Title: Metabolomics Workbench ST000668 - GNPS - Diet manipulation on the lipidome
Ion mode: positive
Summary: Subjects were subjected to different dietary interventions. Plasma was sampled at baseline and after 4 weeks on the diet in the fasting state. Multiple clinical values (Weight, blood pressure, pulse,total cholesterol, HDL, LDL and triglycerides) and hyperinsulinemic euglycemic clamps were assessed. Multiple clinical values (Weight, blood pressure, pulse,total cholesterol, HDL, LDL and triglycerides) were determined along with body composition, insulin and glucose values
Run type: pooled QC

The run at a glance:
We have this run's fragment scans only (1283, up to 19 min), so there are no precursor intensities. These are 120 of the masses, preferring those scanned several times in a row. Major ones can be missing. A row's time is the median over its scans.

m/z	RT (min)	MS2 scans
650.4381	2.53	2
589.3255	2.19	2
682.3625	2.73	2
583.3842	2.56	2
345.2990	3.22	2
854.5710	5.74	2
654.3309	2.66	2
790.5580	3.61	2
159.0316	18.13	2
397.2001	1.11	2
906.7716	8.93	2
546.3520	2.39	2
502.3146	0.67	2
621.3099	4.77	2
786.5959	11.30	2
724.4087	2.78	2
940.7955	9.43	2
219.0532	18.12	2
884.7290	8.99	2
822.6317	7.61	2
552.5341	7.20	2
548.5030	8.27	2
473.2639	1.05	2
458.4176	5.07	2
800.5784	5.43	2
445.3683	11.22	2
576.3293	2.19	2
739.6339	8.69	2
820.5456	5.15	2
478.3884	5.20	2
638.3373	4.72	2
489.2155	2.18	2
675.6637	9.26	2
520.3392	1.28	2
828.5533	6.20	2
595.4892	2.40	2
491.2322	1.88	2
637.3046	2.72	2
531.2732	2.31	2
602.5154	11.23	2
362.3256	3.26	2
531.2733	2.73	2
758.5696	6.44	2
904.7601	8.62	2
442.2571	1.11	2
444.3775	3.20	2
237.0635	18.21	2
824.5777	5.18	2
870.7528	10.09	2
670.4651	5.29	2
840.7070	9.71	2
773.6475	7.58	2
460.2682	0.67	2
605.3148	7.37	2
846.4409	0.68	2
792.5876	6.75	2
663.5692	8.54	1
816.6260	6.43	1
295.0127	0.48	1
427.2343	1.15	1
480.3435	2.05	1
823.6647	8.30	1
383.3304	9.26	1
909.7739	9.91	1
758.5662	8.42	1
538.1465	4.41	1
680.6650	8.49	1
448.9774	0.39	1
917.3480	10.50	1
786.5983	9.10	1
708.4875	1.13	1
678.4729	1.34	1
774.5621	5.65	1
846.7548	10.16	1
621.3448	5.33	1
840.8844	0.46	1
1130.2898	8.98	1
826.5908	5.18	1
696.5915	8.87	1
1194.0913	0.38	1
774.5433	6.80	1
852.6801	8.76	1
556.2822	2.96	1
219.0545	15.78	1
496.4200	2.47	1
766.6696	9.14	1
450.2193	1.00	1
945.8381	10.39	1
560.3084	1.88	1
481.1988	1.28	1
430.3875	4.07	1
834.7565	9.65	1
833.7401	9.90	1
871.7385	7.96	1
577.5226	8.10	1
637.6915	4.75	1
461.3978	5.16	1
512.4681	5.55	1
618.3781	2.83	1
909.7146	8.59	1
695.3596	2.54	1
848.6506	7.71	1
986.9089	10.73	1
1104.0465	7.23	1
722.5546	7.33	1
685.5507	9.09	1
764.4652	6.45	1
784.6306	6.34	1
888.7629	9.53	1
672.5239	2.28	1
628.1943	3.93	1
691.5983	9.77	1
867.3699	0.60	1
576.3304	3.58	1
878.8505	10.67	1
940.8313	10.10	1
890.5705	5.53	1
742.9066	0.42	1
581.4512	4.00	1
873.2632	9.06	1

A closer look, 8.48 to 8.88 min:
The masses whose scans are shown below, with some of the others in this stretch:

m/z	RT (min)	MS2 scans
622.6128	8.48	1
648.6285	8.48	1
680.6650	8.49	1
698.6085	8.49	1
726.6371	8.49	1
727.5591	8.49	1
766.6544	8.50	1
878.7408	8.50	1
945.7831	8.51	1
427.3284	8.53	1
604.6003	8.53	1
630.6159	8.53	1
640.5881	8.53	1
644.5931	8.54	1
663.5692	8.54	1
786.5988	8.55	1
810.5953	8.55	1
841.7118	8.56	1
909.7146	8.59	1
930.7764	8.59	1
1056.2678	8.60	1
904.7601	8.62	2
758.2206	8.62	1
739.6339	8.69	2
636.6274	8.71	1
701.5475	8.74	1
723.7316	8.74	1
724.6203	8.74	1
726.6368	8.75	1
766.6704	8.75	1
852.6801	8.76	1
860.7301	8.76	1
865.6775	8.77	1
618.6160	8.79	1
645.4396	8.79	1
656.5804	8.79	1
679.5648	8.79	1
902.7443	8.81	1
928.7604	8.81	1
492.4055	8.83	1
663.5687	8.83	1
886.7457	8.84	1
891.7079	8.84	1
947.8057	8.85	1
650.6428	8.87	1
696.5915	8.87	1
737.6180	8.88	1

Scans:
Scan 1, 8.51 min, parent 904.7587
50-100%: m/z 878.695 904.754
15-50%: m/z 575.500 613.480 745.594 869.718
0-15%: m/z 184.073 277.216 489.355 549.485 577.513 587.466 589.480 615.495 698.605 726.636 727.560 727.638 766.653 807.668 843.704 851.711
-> The ion is C55H102NO8+. A better scan would help confirm this.

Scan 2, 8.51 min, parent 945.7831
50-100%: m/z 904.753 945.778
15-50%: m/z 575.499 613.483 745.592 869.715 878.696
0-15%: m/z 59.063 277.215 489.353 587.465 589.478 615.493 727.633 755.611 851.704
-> Best ion formula, uncertain: C57H105N2O8+. Another ion of the same compound would help confirm this.
Peak assignments: m/z 945.778 C57H105N2O8+ (precursor); m/z 904.753 C55H102NO8+ (C2H3N lost); m/z 869.715 C54H95NO7+•; m/z 851.704 C50H95N2O8+ (C7H10 lost); m/z 745.592 C46H81O7+; m/z 615.493 C34H67N2O7+

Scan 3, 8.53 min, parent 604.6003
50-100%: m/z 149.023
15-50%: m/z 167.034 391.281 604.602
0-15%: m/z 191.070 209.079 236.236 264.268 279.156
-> Best ion formula, uncertain: C40H78NO2+. Some main peaks are unassigned, so the spectrum may be mixed.

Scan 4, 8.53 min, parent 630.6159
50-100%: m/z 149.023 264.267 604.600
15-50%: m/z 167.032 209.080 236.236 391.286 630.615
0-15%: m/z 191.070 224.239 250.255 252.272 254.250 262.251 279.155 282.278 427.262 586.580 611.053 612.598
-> Best ion formula, uncertain: C42H80NO2+. A better scan would help confirm this.

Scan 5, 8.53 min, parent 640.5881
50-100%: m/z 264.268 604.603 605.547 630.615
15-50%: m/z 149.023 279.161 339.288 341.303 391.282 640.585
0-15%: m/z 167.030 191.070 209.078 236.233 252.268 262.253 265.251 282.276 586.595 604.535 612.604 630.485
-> The ion is C39H78NO5+.
Peak assignments: m/z 640.585 C39H78NO5+ (precursor); m/z 605.547 C39H73O4+ (H2O + NH3 lost); m/z 341.303 C21H41O3+; m/z 339.288 C21H39O3+; m/z 264.268 C18H34N+; m/z 252.268 C17H34N+

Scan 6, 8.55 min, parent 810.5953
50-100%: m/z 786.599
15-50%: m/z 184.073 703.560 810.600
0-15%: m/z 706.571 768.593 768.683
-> Best ion formula, uncertain: C46H85NO8P+.

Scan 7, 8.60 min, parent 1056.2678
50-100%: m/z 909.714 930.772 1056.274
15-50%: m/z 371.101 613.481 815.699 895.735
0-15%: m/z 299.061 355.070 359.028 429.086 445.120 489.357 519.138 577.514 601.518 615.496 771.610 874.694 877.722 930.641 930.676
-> Likely siloxane background ion. A better scan would help confirm this.

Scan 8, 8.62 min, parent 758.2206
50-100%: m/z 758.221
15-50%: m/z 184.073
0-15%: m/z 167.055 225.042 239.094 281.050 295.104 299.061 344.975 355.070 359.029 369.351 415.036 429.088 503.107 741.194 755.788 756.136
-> Likely siloxane background ion.

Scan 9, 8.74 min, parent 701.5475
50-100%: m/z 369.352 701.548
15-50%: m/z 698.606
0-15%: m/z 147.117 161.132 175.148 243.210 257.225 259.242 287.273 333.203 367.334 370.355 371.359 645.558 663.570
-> Best ion formula, uncertain: C45H74NaO4+. Another ion of the same compound would help confirm this.
Peak assignments: m/z 701.548 C45H74NaO4+ (precursor); m/z 369.352 C27H45+; m/z 333.203 C18H30NaO4+

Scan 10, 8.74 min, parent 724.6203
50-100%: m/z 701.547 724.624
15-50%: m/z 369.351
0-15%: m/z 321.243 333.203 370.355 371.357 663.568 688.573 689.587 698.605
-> Likely formula C47H78O4 ([M+NH4]+, ion C47H82NO4+).

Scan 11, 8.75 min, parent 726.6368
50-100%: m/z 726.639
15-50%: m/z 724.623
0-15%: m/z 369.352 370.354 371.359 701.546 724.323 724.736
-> Best ion formula, uncertain: C47H84NO4+.

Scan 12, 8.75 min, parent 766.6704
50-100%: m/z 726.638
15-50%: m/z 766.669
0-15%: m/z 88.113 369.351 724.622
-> Mass differences fit C3H6 to 724.622. Fragments with one fitting formula: 88.113 C5H14N+.

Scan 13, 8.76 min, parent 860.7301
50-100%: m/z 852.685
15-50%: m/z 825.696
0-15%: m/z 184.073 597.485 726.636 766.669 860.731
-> The ion is C53H98NO7+. A better scan would help confirm this. Some main peaks are unassigned, so the spectrum may be mixed.

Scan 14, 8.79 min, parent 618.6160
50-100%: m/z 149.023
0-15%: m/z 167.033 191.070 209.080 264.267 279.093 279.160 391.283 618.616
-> Best ion formula, uncertain: C41H80NO2+. Some main peaks are unassigned, so the spectrum may be mixed.

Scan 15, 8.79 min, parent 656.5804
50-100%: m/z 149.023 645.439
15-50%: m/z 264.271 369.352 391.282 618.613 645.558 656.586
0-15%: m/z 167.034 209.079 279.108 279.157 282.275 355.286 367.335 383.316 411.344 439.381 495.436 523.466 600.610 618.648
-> Best ion formula, uncertain: C39H78NO6+. A better scan would help confirm this. Some main peaks are unassigned, so the spectrum may be mixed.

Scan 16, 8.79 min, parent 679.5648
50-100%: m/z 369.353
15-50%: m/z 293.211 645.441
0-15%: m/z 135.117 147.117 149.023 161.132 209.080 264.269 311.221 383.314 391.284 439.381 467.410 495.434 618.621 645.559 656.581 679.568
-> The ion is C45H75O4+.
Peak assignments: m/z 679.568 C45H75O4+ (precursor); m/z 391.284 C24H39O4+; m/z 383.314 C23H43O4+; m/z 369.353 C27H45+; m/z 311.221 C18H31O4+; m/z 293.211 C18H29O3+

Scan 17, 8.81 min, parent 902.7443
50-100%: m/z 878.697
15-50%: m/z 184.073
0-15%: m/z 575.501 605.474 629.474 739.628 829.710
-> The ion is C55H100NO8+. A better scan would help confirm this. Some main peaks are unassigned, so the spectrum may be mixed.

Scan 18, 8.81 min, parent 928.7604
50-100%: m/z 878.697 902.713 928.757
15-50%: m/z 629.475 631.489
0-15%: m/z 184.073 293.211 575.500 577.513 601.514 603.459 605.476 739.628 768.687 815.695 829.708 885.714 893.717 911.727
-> Best ion formula, uncertain: C57H102NO8+.
Peak assignments: m/z 928.757 C57H102NO8+ (precursor); m/z 911.727 C57H99O8+ (NH3 lost); m/z 893.717 C57H97O7+ (H2O + NH3 lost); m/z 878.697 C56H94O7+•; m/z 829.708 C56H93O4+; m/z 815.695 C55H91O4+; m/z 631.489 C39H67O6+; m/z 629.475 C39H65O6+; m/z 605.476 C37H65O6+; m/z 603.459 C37H63O6+; m/z 575.500 C37H67O4+; m/z 293.211 C18H29O3+

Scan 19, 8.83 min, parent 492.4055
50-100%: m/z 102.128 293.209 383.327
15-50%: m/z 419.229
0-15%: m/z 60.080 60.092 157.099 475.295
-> The ion is C30H54NO4+.
Peak assignments: m/z 293.209 C18H29O3+ (C12H25NO lost)

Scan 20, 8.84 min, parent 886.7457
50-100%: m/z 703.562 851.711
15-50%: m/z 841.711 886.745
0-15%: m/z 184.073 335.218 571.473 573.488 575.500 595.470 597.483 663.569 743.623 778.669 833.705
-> The ion is C55H100NO7+. A better scan would help confirm this.
Peak assignments: m/z 886.745 C55H100NO7+ (precursor); m/z 851.711 C55H95O6+ (H2O + NH3 lost); m/z 841.711 C53H95NO6+•

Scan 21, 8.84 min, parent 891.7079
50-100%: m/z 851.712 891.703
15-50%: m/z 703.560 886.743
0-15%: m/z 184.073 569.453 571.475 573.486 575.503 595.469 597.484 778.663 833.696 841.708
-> Best ion formula, uncertain: C55H96NaO7+.
Peak assignments: m/z 891.703 C55H96NaO7+ (precursor); m/z 703.560 C45H76NaO4+ (C10H20O3 lost); m/z 571.475 C37H63O4+

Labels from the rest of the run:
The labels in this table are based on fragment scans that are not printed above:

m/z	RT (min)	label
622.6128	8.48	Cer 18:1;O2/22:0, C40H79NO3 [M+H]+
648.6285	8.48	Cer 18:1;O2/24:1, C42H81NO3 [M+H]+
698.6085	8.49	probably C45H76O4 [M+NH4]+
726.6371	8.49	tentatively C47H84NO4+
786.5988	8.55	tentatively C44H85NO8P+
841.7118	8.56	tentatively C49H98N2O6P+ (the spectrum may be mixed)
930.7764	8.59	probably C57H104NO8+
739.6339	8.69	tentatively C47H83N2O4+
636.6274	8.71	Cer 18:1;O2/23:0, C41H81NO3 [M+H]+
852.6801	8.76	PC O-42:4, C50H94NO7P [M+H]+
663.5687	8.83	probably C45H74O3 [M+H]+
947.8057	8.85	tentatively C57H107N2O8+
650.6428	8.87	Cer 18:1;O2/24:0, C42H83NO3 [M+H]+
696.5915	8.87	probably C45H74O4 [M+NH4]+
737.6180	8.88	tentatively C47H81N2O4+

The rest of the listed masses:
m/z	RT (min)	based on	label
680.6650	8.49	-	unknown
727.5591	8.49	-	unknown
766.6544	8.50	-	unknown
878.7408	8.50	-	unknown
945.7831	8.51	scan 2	tentatively C57H105N2O8+
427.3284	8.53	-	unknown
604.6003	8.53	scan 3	tentatively C40H78NO2+ (the spectrum may be mixed)
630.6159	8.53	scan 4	tentatively C42H80NO2+
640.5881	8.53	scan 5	C39H78NO5+
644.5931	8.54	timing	probably [M+Na]+ of the molecule that gives 622.6128 (Cer 18:1;O2/22:0)
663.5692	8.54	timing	probably [M+H-H2O]+ of the molecule that gives 698.6085 (C45H76O4)
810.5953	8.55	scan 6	tentatively C46H85NO8P+
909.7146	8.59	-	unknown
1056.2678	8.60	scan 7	probably a siloxane background ion
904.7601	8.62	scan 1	probably C55H102NO8+
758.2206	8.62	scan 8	probably a siloxane background ion
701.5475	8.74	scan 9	tentatively C45H74NaO4+
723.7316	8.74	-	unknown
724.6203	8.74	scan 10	probably C47H78O4 [M+NH4]+
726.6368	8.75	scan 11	tentatively C47H84NO4+
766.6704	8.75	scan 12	unknown
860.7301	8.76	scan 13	probably C53H98NO7+ (the spectrum may be mixed)
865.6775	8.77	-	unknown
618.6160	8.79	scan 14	tentatively C41H80NO2+ (the spectrum may be mixed)
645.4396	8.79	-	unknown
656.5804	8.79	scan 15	tentatively C39H78NO6+ (the spectrum may be mixed)
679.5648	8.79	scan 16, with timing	probably [M+H]+ of the molecule that gives 696.5915 (C45H74O4)
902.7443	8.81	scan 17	probably C55H100NO8+ (the spectrum may be mixed)
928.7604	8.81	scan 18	tentatively C57H102NO8+
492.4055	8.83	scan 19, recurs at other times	C30H54NO4+ (perhaps background, or a peak's tail)
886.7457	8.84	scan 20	probably C55H100NO7+
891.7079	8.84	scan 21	tentatively C55H96NaO7+

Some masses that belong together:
- At 8.48 min, 2 masses probably come from one molecule, Cer 18:1;O2/22:0 (C40H79NO3): 622.6128 [M+H]+ and 644.5931 [M+Na]+.
- At 8.49 min, 2 masses probably come from one molecule, C45H76O4: 698.6085 [M+NH4]+ and 663.5692 [M+H-H2O]+.
- At 8.87 min, 2 masses probably come from one molecule, C45H74O4: 696.5915 [M+NH4]+ and 679.5648 [M+H]+.